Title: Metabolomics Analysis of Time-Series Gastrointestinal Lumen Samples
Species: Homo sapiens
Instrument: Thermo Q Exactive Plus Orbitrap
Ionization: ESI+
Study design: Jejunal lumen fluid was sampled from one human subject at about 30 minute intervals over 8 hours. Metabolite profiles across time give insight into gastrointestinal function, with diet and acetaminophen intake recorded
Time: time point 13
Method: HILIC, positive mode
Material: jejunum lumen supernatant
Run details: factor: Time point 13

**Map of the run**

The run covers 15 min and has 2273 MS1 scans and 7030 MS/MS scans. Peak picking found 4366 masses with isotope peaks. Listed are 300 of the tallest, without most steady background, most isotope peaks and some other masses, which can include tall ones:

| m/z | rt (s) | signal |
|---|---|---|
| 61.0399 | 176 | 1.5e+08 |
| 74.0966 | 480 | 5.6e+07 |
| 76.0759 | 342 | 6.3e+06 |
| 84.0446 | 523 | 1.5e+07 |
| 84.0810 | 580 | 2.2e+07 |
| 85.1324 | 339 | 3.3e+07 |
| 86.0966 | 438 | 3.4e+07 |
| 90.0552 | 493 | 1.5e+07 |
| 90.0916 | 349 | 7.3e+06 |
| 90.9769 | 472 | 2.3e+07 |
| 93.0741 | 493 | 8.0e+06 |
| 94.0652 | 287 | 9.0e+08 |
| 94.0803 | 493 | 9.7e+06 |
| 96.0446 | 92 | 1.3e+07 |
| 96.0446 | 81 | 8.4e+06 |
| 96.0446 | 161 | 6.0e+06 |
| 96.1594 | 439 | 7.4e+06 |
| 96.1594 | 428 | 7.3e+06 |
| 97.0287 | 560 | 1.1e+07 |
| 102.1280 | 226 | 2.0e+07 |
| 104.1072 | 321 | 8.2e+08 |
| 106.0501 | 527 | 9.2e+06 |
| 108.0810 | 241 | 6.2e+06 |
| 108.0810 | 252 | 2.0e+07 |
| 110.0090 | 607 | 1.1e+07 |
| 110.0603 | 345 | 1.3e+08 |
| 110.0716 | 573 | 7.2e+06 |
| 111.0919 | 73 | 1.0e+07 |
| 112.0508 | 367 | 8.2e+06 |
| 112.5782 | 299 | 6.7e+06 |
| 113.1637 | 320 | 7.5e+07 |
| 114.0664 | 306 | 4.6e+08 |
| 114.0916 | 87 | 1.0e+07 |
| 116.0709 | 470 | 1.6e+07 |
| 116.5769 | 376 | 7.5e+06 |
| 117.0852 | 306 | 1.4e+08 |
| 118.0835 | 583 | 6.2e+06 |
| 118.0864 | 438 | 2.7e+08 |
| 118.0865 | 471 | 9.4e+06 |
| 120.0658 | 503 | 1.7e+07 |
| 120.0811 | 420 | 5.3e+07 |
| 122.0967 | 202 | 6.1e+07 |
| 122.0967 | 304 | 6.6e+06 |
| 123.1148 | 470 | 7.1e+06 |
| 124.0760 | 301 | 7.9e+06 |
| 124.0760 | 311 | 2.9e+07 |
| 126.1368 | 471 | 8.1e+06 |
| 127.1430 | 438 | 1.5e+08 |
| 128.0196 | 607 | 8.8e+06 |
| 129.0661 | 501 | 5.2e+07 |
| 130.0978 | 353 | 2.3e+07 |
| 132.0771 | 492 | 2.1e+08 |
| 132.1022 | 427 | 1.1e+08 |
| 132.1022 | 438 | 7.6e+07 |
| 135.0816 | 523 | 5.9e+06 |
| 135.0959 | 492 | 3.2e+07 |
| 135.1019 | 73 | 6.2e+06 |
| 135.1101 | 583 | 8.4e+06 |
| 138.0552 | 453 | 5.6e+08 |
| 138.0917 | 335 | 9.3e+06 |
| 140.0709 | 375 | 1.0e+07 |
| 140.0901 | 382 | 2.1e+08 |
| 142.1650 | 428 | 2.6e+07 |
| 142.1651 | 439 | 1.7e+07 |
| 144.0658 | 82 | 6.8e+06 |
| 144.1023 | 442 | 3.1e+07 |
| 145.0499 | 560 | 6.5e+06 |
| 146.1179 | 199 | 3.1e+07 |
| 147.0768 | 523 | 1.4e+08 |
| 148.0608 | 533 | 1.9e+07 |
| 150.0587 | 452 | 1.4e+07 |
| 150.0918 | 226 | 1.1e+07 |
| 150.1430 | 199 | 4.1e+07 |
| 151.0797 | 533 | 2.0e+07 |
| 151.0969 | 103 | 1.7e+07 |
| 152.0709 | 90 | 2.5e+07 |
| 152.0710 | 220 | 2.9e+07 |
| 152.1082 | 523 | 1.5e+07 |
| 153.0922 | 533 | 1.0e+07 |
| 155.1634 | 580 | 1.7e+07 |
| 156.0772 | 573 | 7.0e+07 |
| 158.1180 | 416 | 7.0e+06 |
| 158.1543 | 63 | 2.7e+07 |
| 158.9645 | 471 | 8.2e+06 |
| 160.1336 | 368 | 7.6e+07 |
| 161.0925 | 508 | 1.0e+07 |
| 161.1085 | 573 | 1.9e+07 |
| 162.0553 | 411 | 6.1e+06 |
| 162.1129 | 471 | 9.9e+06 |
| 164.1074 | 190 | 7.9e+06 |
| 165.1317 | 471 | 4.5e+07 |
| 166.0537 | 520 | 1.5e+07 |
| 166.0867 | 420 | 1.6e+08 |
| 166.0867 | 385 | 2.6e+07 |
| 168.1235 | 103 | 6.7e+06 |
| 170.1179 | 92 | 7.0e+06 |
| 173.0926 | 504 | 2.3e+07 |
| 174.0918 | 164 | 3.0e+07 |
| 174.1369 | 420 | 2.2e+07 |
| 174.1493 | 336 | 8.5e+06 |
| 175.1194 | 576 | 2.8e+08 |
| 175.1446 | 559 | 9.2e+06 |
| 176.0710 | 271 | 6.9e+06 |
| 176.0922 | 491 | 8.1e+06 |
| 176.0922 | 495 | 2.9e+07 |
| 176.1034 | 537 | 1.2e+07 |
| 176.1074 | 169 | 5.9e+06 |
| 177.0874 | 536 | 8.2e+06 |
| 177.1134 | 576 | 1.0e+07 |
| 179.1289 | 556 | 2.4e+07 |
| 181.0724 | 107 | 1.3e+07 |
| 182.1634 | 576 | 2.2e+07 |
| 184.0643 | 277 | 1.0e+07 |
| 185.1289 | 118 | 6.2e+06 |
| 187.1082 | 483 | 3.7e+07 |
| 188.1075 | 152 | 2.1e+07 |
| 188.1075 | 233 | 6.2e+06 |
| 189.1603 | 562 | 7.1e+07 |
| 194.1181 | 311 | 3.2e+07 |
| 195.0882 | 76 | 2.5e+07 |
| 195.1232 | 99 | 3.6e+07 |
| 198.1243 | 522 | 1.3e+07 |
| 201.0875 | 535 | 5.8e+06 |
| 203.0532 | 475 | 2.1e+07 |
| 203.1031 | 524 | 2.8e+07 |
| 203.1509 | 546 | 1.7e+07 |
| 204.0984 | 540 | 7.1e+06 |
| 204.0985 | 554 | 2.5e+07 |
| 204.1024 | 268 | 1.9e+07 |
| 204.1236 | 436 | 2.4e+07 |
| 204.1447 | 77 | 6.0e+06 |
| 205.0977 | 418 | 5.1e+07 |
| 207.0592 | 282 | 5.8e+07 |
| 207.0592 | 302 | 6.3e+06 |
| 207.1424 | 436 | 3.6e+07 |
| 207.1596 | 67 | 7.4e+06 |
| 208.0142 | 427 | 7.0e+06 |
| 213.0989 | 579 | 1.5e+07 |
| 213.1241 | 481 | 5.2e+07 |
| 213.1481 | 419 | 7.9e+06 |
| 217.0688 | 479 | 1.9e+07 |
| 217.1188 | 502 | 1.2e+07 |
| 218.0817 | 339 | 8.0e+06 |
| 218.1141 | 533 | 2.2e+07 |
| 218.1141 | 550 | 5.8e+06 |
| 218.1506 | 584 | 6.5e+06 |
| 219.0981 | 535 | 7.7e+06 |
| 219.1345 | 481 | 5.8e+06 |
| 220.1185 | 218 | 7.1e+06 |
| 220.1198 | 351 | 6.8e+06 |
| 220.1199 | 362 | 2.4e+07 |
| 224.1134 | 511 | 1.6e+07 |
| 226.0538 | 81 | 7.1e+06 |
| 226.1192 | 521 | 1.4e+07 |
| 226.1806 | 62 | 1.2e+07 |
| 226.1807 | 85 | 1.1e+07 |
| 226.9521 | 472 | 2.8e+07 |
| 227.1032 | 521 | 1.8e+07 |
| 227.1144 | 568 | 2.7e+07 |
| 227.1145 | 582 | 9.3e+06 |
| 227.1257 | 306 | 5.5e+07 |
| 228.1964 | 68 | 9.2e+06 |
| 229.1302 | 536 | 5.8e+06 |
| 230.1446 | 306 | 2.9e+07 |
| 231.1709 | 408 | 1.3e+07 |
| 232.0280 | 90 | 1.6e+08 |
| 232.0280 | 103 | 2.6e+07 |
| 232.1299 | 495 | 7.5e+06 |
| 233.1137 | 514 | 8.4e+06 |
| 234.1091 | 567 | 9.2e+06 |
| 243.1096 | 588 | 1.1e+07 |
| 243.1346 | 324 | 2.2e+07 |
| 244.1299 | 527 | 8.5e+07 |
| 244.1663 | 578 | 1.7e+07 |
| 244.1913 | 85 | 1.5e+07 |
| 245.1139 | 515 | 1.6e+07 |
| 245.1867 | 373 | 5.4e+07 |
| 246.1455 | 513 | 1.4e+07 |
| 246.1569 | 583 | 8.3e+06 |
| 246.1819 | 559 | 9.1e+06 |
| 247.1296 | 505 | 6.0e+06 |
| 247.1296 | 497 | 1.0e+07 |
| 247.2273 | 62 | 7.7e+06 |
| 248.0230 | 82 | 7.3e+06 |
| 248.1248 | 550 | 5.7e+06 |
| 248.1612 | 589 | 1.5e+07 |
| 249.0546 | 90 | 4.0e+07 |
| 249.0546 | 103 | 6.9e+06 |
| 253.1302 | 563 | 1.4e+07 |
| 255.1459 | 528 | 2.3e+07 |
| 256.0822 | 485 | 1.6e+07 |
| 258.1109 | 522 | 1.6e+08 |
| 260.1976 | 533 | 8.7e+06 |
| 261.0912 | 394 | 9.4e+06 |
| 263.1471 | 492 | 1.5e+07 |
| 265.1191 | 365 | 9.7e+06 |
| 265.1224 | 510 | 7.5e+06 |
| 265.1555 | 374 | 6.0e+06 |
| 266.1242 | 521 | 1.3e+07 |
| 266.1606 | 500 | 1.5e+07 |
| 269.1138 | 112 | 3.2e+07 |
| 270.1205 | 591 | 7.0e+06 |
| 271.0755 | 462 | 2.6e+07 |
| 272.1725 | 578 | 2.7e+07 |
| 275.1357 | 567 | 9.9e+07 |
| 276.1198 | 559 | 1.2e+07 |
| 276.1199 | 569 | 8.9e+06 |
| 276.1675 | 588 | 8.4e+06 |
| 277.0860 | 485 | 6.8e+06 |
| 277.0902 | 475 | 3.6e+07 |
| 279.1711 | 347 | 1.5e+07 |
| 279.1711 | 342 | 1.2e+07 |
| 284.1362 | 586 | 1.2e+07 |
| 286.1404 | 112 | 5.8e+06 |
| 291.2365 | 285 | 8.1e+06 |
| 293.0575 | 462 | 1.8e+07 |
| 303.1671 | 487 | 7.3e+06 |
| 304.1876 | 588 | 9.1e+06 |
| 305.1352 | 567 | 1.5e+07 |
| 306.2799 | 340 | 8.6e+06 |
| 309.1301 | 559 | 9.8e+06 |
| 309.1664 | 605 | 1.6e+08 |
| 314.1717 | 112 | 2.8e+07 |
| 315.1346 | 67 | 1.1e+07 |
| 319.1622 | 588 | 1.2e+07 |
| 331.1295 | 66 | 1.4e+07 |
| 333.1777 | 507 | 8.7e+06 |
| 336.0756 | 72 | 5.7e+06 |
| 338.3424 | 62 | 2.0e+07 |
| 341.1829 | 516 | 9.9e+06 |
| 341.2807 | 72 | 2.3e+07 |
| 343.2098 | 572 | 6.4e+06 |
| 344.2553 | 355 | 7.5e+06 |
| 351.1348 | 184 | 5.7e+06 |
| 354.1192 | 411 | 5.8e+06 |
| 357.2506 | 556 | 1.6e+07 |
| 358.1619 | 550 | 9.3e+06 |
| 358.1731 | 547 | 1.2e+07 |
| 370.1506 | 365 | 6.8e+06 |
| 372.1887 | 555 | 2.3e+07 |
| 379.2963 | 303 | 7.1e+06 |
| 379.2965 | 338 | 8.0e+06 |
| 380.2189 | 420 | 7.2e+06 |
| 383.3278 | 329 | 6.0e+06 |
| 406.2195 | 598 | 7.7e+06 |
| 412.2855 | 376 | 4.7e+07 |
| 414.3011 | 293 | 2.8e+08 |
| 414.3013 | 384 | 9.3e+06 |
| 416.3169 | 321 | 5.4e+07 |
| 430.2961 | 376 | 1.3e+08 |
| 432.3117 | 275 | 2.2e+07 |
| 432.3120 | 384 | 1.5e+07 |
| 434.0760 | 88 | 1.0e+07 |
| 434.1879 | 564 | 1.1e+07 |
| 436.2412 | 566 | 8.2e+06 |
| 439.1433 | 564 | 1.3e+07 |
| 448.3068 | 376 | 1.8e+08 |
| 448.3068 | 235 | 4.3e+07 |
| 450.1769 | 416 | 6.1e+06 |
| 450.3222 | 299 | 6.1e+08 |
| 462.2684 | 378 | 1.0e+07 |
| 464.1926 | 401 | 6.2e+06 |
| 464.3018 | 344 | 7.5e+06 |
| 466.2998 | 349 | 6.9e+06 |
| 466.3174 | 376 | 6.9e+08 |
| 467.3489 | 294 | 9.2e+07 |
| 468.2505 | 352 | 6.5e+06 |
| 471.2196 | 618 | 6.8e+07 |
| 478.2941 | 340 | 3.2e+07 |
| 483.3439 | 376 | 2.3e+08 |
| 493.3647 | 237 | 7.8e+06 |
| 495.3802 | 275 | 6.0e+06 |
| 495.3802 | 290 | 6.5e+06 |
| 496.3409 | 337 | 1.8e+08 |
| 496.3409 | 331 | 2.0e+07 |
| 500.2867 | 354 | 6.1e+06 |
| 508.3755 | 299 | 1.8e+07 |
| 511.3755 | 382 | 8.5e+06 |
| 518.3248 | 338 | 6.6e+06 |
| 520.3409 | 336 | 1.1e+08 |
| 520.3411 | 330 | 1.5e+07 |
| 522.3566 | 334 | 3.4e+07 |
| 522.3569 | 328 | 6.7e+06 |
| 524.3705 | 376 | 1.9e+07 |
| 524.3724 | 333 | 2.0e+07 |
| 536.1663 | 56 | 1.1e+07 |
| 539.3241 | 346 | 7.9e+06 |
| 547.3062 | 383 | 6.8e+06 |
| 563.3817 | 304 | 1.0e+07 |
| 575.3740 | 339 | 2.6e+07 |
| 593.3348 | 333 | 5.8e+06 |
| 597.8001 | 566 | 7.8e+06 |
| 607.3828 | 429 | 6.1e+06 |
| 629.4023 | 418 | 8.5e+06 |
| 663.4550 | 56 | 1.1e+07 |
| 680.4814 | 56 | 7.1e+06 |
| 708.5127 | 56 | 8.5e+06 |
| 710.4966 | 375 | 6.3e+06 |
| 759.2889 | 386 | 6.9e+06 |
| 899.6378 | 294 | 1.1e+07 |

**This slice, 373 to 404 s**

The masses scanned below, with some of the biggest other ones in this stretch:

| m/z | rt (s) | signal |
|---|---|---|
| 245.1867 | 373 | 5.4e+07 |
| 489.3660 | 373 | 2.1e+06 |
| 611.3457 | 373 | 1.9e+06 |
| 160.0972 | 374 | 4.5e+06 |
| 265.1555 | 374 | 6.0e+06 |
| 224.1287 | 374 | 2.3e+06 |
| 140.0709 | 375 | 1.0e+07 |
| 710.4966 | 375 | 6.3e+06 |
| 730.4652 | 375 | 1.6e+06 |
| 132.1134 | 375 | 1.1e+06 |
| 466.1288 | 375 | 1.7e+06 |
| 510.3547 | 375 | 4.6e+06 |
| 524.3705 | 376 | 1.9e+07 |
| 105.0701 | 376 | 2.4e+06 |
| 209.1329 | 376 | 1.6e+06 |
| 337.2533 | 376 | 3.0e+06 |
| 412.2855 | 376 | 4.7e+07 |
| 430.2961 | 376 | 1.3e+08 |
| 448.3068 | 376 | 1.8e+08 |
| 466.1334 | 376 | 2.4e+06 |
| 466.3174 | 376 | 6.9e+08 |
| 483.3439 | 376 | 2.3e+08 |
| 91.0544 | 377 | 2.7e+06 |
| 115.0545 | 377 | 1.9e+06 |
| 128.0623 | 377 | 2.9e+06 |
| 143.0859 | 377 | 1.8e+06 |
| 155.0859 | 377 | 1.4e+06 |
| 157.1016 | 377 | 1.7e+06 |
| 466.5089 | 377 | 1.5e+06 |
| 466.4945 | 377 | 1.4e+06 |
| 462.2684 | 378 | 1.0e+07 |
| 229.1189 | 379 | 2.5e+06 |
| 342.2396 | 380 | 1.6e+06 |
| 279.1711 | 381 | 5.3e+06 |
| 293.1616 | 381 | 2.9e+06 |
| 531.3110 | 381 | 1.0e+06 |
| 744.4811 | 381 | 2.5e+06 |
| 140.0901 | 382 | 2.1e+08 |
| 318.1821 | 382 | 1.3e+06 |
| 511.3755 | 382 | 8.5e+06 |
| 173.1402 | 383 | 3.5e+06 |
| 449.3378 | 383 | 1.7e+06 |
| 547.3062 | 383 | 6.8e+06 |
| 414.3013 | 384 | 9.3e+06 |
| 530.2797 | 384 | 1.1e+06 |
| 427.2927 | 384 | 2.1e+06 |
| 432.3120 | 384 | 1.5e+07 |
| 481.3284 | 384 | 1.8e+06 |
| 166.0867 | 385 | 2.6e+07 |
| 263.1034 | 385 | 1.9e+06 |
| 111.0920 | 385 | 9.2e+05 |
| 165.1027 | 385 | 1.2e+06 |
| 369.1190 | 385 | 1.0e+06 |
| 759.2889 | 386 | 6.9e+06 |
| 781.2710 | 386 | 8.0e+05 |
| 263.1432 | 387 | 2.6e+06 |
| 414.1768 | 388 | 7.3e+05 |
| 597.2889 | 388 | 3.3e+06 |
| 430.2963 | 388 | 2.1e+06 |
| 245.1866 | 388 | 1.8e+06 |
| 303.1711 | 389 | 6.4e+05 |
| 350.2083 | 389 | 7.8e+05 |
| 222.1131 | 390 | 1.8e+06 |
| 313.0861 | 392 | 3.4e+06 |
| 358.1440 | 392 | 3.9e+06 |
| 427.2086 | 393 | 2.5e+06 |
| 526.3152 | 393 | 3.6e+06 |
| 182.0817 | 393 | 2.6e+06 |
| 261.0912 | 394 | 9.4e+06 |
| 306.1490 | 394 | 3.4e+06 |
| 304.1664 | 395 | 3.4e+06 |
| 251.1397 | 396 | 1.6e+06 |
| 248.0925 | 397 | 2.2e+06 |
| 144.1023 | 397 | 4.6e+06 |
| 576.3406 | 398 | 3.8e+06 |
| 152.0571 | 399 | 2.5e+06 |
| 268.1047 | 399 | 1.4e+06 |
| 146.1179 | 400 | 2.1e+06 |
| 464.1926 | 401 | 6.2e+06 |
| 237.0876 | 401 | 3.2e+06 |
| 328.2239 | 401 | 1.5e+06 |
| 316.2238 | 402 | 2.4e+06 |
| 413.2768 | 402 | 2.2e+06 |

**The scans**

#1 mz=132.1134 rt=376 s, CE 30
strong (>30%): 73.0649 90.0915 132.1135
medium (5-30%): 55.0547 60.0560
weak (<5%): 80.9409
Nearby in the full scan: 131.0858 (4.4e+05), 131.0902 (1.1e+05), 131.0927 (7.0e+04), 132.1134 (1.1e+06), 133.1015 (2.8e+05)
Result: C5H14N3O+; most likely C5H13N3O as [M+H]+. No structure assigned. Confidence 0.87. Likely class: Organonitrogen compounds.
Structure candidates for C5H13N3O [M+H]+, most likely first: 4-Guanidino-1-butanol, N=C(N)NCCCCO, p=0.27; 2-(3-methoxypropyl)guanidine, COCCCN=C(N)N, p=0.05; something else, p=0.68
Peak assignments: 55.0547 C4H7+ loss of CH7N3O; 73.0649 C4H9O+ loss of CH5N3; 90.0915 C4H12NO+ loss of CH2N2; 132.1135 C5H14N3O+ precursor

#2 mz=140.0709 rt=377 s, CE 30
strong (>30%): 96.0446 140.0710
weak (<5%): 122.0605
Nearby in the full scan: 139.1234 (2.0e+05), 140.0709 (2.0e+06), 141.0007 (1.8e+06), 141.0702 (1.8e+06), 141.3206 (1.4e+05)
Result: Ion formula C7H10NO2+; adduct and structure open. Confidence 1.00.
Peak assignments: 96.0446 C5H6NO+ loss of C2H4O; 122.0605 C7H8NO+ loss of H2O; 140.0710 C7H10NO2+ precursor

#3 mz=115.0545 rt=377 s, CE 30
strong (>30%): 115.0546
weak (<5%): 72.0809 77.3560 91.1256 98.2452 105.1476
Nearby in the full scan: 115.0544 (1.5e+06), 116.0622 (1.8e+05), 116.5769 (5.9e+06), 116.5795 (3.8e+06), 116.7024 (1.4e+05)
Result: Ion formula probably C9H7+. Possibly formed in the source.

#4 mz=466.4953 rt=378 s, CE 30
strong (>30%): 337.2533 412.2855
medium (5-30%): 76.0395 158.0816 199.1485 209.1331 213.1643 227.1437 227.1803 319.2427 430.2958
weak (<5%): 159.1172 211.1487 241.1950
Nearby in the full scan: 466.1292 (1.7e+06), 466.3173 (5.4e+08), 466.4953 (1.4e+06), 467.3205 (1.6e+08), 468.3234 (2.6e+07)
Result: By mass alone: 158.0816 C7H12NO3+, 76.0395 C2H6NO2+. The spectrum may be mixed.

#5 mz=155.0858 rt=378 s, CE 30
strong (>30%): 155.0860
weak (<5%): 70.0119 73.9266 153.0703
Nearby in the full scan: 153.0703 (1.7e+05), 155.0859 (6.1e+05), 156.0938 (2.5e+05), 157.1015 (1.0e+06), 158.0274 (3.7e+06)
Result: Ion formula C12H11+; adduct and structure open.

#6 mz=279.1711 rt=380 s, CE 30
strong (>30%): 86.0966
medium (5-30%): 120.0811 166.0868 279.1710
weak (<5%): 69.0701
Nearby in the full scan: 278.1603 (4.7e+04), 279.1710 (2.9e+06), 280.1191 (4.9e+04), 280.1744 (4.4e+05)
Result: [M+H]+ of C15H22N2O3; a weak lead is H-Leu-Phe-OH, CC(C)CC(N)C(=O)NC(Cc1ccccc1)C(=O)O or something close to it. Confidence 0.52. Likely class: Carboxylic acids and derivatives.
Peak assignments: 86.0966 C5H12N+; 120.0811 C8H10N+; 166.0868 C9H12NO2+; 279.1710 C15H23N2O3+ precursor

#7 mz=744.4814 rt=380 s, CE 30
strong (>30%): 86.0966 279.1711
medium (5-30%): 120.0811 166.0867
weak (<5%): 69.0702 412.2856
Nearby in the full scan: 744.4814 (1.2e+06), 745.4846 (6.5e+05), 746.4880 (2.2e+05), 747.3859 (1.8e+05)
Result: Candidate ion formulas, none certain: C41H66N3O9+, score 0.55. Assuming C41H66N3O9+: fragments: 279.1711 C15H23N2O3+, 166.0867 C9H12NO2+, 120.0811 C8H10N+, 86.0966 C5H12N+.

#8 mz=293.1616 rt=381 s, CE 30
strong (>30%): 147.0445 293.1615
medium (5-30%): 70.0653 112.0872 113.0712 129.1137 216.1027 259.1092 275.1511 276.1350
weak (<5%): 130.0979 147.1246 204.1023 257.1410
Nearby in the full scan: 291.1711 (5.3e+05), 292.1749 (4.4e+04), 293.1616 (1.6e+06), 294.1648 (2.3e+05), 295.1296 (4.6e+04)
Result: [M+H]+ of C14H20N4O3; a weak lead is N=C(N)NCC(O)CCNC(=O)C=Cc1ccc(O)cc1 or something close to it. Confidence 0.51.
Structure candidates for C14H20N4O3 [M+H]+, most likely first: N=C(N)NCC(O)CCNC(=O)C=Cc1ccc(O)cc1, p=0.34; NC(N)=NCCC(O)CNC(=O)C=Cc1ccc(O)cc1, p=0.16; something else, p=0.50
Peak assignments: 70.0653 C4H8N+; 112.0872 C5H10N3+; 113.0712 C5H9N2O+; 129.1137 C5H13N4+; 147.0445 C9H7O2+; 147.1246 C5H15N4O+; 216.1027 C13H14NO2+ loss of CH7N3O; 275.1511 C14H19N4O2+ loss of H2O; 276.1350 C14H18N3O3+ loss of NH3; 293.1615 C14H21N4O3+ precursor

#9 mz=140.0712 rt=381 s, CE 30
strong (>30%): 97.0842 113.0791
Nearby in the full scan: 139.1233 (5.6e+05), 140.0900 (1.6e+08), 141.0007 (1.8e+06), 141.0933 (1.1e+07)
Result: Ion formula C7H10NO2+; adduct and structure open. This scan alone may not settle the call. The spectrum may be mixed.

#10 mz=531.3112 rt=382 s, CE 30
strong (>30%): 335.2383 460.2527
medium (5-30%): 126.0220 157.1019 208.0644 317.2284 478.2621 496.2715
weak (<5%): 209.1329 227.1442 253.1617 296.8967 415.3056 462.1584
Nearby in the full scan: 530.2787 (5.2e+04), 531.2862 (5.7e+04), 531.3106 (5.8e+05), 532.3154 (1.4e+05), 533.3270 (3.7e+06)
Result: [M+NH4]+ of C26H43NO7S; a weak lead is CC(CCC(=O)NCCS(=O)(=O)O)C1CCC2C3C(O)CC4CC(=O)CCC4(C)C3CC(O)C12C or something close to it. Confidence 0.64. Likely class: Steroids and steroid derivatives.
Peak assignments: 126.0220 C2H8NO3S+; 157.1019 C12H13+; 208.0644 C7H14NO4S+; 227.1442 C16H19O+; 335.2383 C24H31O+; 460.2527 C26H38NO4S+; 478.2621 C26H40NO5S+ loss of 2 H2O + NH3

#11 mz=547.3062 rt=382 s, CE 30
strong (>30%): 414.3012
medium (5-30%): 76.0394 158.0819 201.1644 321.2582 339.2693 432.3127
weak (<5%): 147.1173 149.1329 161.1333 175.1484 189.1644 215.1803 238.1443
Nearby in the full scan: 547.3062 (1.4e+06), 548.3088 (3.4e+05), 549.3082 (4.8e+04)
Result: Ion formula C26H47N2O8S+; adduct and structure open.

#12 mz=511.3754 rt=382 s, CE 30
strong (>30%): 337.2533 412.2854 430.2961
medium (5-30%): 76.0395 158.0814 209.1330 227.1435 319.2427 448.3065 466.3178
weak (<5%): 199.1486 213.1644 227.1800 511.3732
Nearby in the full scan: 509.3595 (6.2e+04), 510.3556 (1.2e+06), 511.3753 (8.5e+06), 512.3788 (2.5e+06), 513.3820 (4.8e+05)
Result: C28H51N2O6+; most likely C28H47NO6 as [M+NH4]+. No structure assigned. Confidence 0.84. Likely class: Steroids and steroid derivatives.
Peak assignments: 76.0395 C2H6NO2+; 158.0814 C7H12NO3+; 209.1330 C16H17+; 213.1644 C16H21+; 227.1435 C16H19O+; 412.2854 C26H38NO3+; 430.2961 C26H40NO4+; 448.3065 C26H42NO5+; 466.3178 C26H44NO6+ loss of C2H7N; 511.3732 C28H51N2O6+ precursor

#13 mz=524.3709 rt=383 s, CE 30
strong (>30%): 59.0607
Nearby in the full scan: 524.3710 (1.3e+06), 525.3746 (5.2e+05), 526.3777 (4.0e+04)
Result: Ion formula probably C28H50N3O6+. Another ion of the same compound would help confirm this. Confidence 0.71.
Peak assignments: 59.0607 C2H7N2+

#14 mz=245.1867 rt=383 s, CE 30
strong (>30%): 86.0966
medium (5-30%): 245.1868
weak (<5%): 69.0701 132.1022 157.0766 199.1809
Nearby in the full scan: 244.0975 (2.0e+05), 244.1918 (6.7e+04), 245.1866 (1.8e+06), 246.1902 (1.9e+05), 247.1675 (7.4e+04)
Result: Ion formula C12H25N2O3+; adduct and structure open. Confidence 1.00. Likely class: Carboxylic acids and derivatives.
Peak assignments: 86.0966 C5H12N+; 245.1868 C12H25N2O3+ precursor

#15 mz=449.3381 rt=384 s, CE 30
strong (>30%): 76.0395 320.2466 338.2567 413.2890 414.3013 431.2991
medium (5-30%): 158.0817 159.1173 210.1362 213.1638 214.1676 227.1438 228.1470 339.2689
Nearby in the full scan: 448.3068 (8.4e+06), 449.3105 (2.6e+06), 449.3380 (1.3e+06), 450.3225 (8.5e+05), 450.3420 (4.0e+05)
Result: Ion formula C26H45N2O4+; adduct and structure open. Another ion of the same compound would help confirm this. Confidence 0.95. The spectrum may be mixed.
Peak assignments: 76.0395 C2H6NO2+; 158.0817 C7H12NO3+; 159.1173 C12H15+; 210.1362 C11H18N2O2+•; 213.1638 C16H21+; 227.1438 C16H19O+; 320.2466 C19H32N2O2+•; 338.2567 C19H34N2O3+•; 339.2689 C24H35O+; 414.3013 C26H40NO3+ loss of H2O + NH3

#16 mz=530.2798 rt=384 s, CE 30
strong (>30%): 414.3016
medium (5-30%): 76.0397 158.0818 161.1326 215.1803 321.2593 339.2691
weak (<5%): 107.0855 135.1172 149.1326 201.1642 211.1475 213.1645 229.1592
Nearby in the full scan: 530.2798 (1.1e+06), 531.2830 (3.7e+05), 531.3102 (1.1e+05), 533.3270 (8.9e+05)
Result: Ion formula C26H44NO8S+; adduct and structure open.

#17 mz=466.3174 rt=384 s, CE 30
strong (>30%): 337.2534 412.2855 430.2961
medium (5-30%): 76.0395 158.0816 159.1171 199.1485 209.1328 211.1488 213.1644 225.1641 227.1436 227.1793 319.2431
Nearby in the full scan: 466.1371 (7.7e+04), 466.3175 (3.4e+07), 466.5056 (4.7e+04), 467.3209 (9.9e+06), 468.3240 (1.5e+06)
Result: glycocholic acid, C26H43NO6, [M+H]+, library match (level 2). SMILES CC(CCC(=O)NCC(=O)O)C1CCC2C3C(O)CC4CC(O)CCC4(C)C3CC(O)C12C. Belongs to Lipids and lipid-like molecules > Steroids and steroid derivatives.
Peak assignments: 76.0395 C2H6NO2+; 158.0816 C7H12NO3+; 159.1171 C12H15+; 199.1485 C15H19+; 209.1328 C16H17+; 211.1488 C16H19+; 213.1644 C16H21+; 225.1641 C17H21+; 227.1436 C16H19O+; 227.1793 C17H23+; 319.2431 C24H31+; 337.2534 C24H33O+; 412.2855 C26H38NO3+ loss of 3 H2O; 430.2961 C26H40NO4+ loss of 2 H2O

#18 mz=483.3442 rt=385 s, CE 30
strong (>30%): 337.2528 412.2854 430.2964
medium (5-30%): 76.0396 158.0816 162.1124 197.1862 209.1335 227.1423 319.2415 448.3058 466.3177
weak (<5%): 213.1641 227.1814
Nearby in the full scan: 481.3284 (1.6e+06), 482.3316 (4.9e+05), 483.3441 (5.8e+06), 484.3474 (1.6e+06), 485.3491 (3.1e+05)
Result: Comes out with scan 17, and together they fit one molecule, C26H43NO6, as [M+H]+ there and [M+NH4]+ here. Tentative: glycocholic acid (C26H43NO6, [M+NH4]+), CC(CCC(=O)NCC(=O)O)C1CCC2C3C(O)CC4CC(O)CCC4(C)C3CC(O)C12C, or a close isomer. Belongs to Lipids and lipid-like molecules / Steroids and steroid derivatives.
Peak assignments: 76.0396 C2H6NO2+; 158.0816 C7H12NO3+; 209.1335 C16H17+; 213.1641 C16H21+; 337.2528 C24H33O+; 412.2854 C26H38NO3+

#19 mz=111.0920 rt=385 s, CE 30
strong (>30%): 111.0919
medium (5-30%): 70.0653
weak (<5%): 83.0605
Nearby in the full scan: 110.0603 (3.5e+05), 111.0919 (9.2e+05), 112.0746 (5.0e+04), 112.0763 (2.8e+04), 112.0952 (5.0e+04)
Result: Ion formula C6H11N2+; adduct and structure open. Confidence 1.00.
Peak assignments: 70.0653 C4H8N+ loss of C2H3N; 83.0605 C4H7N2+ loss of C2H4; 111.0919 C6H11N2+ precursor

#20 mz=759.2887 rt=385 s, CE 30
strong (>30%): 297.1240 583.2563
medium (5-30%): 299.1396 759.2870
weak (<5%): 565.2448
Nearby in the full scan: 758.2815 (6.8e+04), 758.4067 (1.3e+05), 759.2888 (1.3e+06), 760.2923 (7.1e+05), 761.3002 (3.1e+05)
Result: Ion formula probably C39H43N4O12+. Confidence 0.77. Likely class: Tetrapyrroles and derivatives. This scan alone may not settle the call.
Peak assignments: 297.1240 C17H17N2O3+; 299.1396 C17H19N2O3+; 583.2563 C33H35N4O6+; 759.2870 C39H43N4O12+ precursor

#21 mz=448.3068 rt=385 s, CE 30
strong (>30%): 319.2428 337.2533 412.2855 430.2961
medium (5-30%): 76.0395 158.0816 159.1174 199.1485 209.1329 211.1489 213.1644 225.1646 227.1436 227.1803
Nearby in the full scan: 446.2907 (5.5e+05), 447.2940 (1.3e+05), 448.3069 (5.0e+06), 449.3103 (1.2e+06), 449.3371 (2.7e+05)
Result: Comes out with scan 17, and together they fit one molecule, C26H43NO6, as [M+H]+ there and [M+H-H2O]+ here. glycocholic acid, C26H43NO6, [M+H-H2O]+, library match (level 2). SMILES OC1CC2C(C(O)CC3CC(O)CCC32C)C2CCC(C(C)CCC(=O)NCC(=O)O)C12C.
Peak assignments: 76.0395 C2H6NO2+; 158.0816 C7H12NO3+; 159.1174 C12H15+; 199.1485 C15H19+; 209.1329 C16H17+; 211.1489 C16H19+; 213.1644 C16H21+; 225.1646 C17H21+; 227.1436 C16H19O+; 227.1803 C17H23+; 319.2428 C24H31+; 337.2533 C24H33O+; 412.2855 C26H38NO3+ loss of 2 H2O; 430.2961 C26H40NO4+ loss of H2O

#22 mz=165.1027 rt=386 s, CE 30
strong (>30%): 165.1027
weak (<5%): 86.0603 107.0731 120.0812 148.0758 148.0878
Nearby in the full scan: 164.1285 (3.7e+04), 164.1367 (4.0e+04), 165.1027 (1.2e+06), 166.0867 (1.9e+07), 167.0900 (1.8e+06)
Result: Ion formula C9H13N2O+; adduct and structure open. Confidence 0.98.
Peak assignments: 86.0603 C4H8NO+ loss of C5H5N; 107.0731 C7H9N+•; 120.0812 C8H10N+ loss of CH3NO; 148.0758 C9H10NO+ loss of NH3; 165.1027 C9H13N2O+ precursor

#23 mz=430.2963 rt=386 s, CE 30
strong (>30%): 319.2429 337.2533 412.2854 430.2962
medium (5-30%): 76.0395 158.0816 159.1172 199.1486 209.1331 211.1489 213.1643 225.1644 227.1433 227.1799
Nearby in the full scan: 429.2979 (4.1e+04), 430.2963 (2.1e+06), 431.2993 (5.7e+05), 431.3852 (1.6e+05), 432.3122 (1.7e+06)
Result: Ion formula C26H40NO4+; adduct and structure open. Confidence 1.00.
Peak assignments: 76.0395 C2H6NO2+; 158.0816 C7H12NO3+; 159.1172 C12H15+; 199.1486 C15H19+; 209.1331 C16H17+; 211.1489 C16H19+; 213.1643 C16H21+; 225.1644 C17H21+; 227.1433 C16H19O+; 227.1799 C17H23+; 319.2429 C24H31+; 337.2533 C24H33O+ loss of C2H7NO3; 412.2854 C26H38NO3+ loss of H2O; 430.2962 C26H40NO4+ precursor

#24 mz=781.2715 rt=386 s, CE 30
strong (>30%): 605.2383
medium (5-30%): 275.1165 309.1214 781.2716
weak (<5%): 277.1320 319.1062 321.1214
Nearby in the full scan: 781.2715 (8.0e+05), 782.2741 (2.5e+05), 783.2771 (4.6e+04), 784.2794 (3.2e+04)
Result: Ion formula probably C39H42N4NaO12+. Another ion of the same compound would help confirm this. Confidence 0.74.
Peak assignments: 275.1165 C16H16N2NaO+; 309.1214 C16H18N2NaO3+; 321.1214 C17H18N2NaO3+; 605.2383 C33H34N4NaO6+; 781.2716 C39H42N4NaO12+ precursor

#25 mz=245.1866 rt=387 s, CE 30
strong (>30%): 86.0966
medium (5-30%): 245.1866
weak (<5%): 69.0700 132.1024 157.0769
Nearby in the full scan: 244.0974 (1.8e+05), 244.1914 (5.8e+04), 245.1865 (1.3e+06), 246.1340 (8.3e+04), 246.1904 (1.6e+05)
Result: Ion formula C12H25N2O3+; adduct and structure open. Confidence 1.00. Likely class: Carboxylic acids and derivatives.
Peak assignments: 86.0966 C5H12N+; 245.1866 C12H25N2O3+ precursor

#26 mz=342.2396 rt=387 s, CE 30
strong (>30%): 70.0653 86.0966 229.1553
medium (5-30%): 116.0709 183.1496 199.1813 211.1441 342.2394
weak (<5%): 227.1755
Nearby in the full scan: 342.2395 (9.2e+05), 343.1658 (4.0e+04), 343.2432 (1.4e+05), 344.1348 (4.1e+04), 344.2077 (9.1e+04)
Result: [M+H]+ of diprotin A (C17H31N3O4); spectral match. C(N)(C(=O)N1CCCC1C(=O)NC(C(=O)O)C(C)CC)C(C)CC No standard was run, so an isomer is possible.
Peak assignments: 70.0653 C4H8N+; 86.0966 C5H12N+; 183.1496 C10H19N2O+; 211.1441 C11H19N2O2+; 229.1553 C11H21N2O3+; 342.2394 C17H32N3O4+ precursor

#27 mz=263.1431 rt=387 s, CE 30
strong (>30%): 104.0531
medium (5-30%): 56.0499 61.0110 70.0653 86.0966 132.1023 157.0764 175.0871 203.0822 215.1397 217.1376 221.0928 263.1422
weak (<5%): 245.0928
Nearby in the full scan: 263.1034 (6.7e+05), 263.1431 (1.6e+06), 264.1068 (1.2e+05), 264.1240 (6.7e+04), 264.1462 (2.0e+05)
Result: Ion formula C11H23N2O3S+; adduct and structure open. Confidence 1.00. Likely class: Carboxylic acids and derivatives.
Peak assignments: 56.0499 C3H6N+; 61.0110 C2H5S+; 70.0653 C4H8N+; 86.0966 C5H12N+; 104.0531 C4H10NS+; 132.1023 C6H14NO2+; 215.1397 C10H19N2O3+ loss of CH4S; 217.1376 C10H21N2OS+ loss of CH2O2; 263.1422 C11H23N2O3S+ precursor

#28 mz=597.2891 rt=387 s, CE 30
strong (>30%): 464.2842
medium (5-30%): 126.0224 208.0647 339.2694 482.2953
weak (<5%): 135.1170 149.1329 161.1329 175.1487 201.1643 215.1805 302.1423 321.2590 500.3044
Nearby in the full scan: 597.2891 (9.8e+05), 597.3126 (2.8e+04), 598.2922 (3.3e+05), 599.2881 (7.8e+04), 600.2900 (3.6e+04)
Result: Ion formula C26H49N2O9S2+; adduct and structure open.

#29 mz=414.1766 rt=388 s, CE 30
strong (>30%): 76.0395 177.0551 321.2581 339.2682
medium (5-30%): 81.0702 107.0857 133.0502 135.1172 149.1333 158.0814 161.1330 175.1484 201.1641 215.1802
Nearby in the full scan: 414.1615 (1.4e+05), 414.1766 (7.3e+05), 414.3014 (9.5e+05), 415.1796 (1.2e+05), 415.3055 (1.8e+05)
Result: Ion formula probably C19H28NO9+. This scan alone may not settle the call. Confidence 0.78. The spectrum may be mixed.
Peak assignments: 81.0702 C6H9+; 107.0857 C8H11+; 133.0502 C5H9O4+; 135.1172 C10H15+; 149.1333 C11H17+; 158.0814 C7H12NO3+; 161.1330 C12H17+; 175.1484 C13H19+; 177.0551 C10H9O3+; 201.1641 C15H21+; 215.1802 C16H23+

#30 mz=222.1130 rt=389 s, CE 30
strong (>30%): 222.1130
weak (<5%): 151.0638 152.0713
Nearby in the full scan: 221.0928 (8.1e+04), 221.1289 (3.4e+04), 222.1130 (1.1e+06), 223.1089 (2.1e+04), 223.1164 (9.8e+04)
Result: C12H16NO3+; most likely C12H15NO3 as [M+H]+. No structure assigned. Confidence 0.89.
Peak assignments: 151.0638 C8H9NO2+•; 152.0713 C8H10NO2+ loss of C4H6O; 222.1130 C12H16NO3+ precursor

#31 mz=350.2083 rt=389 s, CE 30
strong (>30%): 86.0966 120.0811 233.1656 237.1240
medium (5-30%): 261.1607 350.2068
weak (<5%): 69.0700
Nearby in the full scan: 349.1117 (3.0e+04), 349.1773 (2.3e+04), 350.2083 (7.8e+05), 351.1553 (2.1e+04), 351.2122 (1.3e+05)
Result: [M+H]+ of C18H27N3O4; a weak lead is Phe-Ile-Ala, CCC(C)C(NC(=O)C(N)Cc1ccccc1)C(=O)NC(C)C(=O)O or something close to it. Confidence 0.52. Likely class: Polypeptides.
Structure candidates for C18H27N3O4 [M+H]+, most likely first: Phe-Ile-Ala, CCC(C)C(NC(=O)C(N)Cc1ccccc1)C(=O)NC(C)C(=O)O, p=0.06; Leu-Phe-Ala, CC(C)CC(N)C(=O)NC(Cc1ccccc1)C(=O)NC(C)C(=O)O, p=0.06; Ile-Phe-Ala, CCC(C)C(N)C(=O)NC(Cc1ccccc1)C(=O)NC(C)C(=O)O, p=0.04; Phe-Ala-Ile, CCC(C)C(NC(=O)C(C)NC(=O)C(N)Cc1ccccc1)C(=O)O, p=0.03; something else, p=0.81
Peak assignments: 86.0966 C5H12N+; 120.0811 C8H10N+; 233.1656 C14H21N2O+; 237.1240 C12H17N2O3+; 261.1607 C15H21N2O2+ loss of C3H7NO2; 350.2068 C18H28N3O4+ precursor

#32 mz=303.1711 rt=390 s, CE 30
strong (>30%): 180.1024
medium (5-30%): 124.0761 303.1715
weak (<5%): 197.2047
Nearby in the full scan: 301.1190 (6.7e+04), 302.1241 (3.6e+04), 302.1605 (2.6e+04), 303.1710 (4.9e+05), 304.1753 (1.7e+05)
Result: C17H23N2O3+; most likely C17H22N2O3 as [M+H]+. No structure assigned. Confidence 0.70.
Structure candidates for C17H22N2O3 [M+H]+, most likely first: CCCn1c(C)cc(=O)c(O)c1CNc1ccc(OC)cc1, p=0.24; something else, p=0.76
Peak assignments: 124.0761 C7H10NO+; 180.1024 C10H14NO2+; 303.1715 C17H23N2O3+ precursor

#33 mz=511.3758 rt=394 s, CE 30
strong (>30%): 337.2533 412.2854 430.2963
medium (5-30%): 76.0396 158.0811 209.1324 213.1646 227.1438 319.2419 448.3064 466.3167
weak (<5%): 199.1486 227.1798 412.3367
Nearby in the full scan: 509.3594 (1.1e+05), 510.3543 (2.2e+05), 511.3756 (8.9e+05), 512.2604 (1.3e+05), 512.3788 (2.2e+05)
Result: C28H51N2O6+; most likely C28H47NO6 as [M+NH4]+. No structure assigned. Confidence 0.84. Likely class: Steroids and steroid derivatives.
Peak assignments: 76.0396 C2H6NO2+; 158.0811 C7H12NO3+; 199.1486 C15H19+; 209.1324 C16H17+; 213.1646 C16H21+; 227.1438 C16H19O+; 412.2854 C26H38NO3+; 430.2963 C26H40NO4+; 448.3064 C26H42NO5+; 466.3167 C26H44NO6+ loss of C2H7N

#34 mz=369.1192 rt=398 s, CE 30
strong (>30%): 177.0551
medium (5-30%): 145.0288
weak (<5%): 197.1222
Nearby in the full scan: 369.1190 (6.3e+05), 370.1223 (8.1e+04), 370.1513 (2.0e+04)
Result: Likely 3-O-Feruloylquinic acid, COc1cc(C=CC(=O)OC2CC(O)(C(=O)O)CC(O)C2O)ccc1O or a close isomer (C17H20O9, [M+H]+). Confidence 0.75.
Structure candidates for C17H20O9 [M+H]+, most likely first: 3-O-Feruloylquinic acid, COc1cc(C=CC(=O)OC2CC(O)(C(=O)O)CC(O)C2O)ccc1O, p=0.11; something else, p=0.89
Peak assignments: 145.0288 C9H5O2+; 177.0551 C10H9O3+

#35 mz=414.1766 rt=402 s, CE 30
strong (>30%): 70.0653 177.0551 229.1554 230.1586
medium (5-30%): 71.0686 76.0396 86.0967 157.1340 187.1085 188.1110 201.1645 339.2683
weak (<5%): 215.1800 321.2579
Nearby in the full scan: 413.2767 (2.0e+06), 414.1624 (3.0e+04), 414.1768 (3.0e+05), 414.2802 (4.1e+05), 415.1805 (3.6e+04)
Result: Ion formula probably C19H28NO9+. This scan alone may not settle the call. The spectrum may be mixed.

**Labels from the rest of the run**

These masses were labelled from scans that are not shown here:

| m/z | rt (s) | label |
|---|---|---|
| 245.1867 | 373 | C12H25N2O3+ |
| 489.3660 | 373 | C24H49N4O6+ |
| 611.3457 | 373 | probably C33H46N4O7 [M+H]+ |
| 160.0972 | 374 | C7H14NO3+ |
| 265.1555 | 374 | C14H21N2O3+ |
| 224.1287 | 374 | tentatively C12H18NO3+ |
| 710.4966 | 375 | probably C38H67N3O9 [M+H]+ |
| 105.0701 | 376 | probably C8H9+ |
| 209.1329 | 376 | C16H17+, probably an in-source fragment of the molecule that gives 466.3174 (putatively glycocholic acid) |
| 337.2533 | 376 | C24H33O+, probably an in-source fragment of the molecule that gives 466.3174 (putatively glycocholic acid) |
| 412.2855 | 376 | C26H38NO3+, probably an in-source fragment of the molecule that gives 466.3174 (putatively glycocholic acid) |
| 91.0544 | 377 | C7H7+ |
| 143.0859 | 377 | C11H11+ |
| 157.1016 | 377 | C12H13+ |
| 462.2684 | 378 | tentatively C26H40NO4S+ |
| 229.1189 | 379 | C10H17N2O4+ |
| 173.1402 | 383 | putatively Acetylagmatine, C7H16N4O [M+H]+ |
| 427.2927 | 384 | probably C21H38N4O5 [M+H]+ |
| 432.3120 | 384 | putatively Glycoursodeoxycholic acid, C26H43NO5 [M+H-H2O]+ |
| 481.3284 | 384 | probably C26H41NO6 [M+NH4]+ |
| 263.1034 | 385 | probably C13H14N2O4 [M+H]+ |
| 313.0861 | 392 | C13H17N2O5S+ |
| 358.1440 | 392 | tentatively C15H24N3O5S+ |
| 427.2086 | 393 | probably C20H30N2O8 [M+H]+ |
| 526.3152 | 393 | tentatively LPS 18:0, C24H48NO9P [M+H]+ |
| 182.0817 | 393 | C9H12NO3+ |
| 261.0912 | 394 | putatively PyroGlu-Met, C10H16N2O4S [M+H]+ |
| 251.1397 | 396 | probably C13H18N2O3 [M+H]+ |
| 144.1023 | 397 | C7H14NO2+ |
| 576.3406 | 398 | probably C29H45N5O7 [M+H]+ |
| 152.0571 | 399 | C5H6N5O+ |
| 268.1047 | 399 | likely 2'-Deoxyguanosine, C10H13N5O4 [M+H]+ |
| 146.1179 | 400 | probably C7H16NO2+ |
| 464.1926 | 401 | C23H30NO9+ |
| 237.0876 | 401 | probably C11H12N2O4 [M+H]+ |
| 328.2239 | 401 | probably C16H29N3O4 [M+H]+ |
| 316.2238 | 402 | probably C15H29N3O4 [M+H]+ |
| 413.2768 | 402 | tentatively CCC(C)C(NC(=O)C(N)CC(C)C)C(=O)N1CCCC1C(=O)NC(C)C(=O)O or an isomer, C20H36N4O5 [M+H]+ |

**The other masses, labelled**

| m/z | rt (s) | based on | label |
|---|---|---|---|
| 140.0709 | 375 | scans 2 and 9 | C7H10NO2+ |
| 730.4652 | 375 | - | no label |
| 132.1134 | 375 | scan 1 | probably C5H13N3O [M+H]+ |
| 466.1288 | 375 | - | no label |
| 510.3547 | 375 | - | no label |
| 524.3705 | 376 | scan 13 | tentatively C28H50N3O6+ |
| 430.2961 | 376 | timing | probably [M+H-2H2O]+ of the molecule that gives 466.3174 (putatively glycocholic acid) |
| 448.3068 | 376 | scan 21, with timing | probably [M+H-H2O]+ of the molecule that gives 466.3174 (putatively glycocholic acid) |
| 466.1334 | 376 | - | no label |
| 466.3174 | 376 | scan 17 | putatively glycocholic acid, C26H43NO6 [M+H]+ |
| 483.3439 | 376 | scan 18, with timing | probably [M+NH4]+ of the molecule that gives 466.3174 (putatively glycocholic acid) |
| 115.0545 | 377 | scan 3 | tentatively C9H7+ |
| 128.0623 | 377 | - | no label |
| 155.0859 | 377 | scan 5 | probably C12H11+ |
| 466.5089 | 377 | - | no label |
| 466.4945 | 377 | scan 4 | no label |
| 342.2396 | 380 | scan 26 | putatively diprotin A or an isomer, C17H31N3O4 [M+H]+ |
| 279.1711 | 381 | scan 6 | tentatively H-Leu-Phe-OH or an isomer, C15H22N2O3 [M+H]+ |
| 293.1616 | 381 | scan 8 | tentatively N=C(N)NCC(O)CCNC(=O)C=Cc1ccc(O)cc1 or an isomer, C14H20N4O3 [M+H]+ |
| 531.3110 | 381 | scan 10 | tentatively CC(CCC(=O)NCCS(=O)(=O)O)C1CCC2C3C(O)CC4CC(=O)CCC4(C)C3CC(O)C12C or an isomer, C26H43NO7S [M+NH4]+ |
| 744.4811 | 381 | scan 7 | no label |
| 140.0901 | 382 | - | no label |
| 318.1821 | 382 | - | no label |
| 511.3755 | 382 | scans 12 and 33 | probably C28H47NO6 [M+NH4]+ |
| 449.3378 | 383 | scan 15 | probably C26H45N2O4+ (the spectrum may be mixed) |
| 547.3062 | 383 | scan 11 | probably C26H47N2O8S+ |
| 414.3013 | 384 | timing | probably [M+H-2H2O]+ of the molecule that gives 432.3120 (putatively Glycoursodeoxycholic acid) |
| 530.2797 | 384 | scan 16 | probably C26H44NO8S+ |
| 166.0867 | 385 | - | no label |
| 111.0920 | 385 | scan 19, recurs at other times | C6H11N2+ (perhaps background, or a peak's tail) |
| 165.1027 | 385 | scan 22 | C9H13N2O+ |
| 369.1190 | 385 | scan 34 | likely 3-O-Feruloylquinic acid or an isomer, C17H20O9 [M+H]+ |
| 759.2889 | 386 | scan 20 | tentatively C39H43N4O12+ |
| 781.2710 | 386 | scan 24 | tentatively C39H42N4NaO12+ |
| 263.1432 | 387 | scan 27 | C11H23N2O3S+ |
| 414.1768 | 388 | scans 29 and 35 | tentatively C19H28NO9+ (the spectrum may be mixed) |
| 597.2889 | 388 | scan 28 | probably C26H49N2O9S2+ |
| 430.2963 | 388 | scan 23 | C26H40NO4+ |
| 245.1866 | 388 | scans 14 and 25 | C12H25N2O3+ |
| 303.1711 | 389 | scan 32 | probably C17H22N2O3 [M+H]+ |
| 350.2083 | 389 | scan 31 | tentatively Phe-Ile-Ala or an isomer, C18H27N3O4 [M+H]+ |
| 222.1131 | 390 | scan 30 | probably C12H15NO3 [M+H]+ |
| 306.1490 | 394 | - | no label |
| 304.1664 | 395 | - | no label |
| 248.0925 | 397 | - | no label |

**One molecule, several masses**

- At 376 s, 7 masses probably come from one molecule, putatively glycocholic acid (C26H43NO6): 466.3174 [M+H]+, 483.3439 [M+NH4]+, 448.3068 [M+H-H2O]+, 430.2961 [M+H-2H2O]+, 209.1329 fragment, 337.2533 fragment and 412.2855 fragment.
- At 384 s, 2 masses probably come from one molecule, putatively Glycoursodeoxycholic acid (C26H43NO5): 432.3120 [M+H-H2O]+ and 414.3013 [M+H-2H2O]+.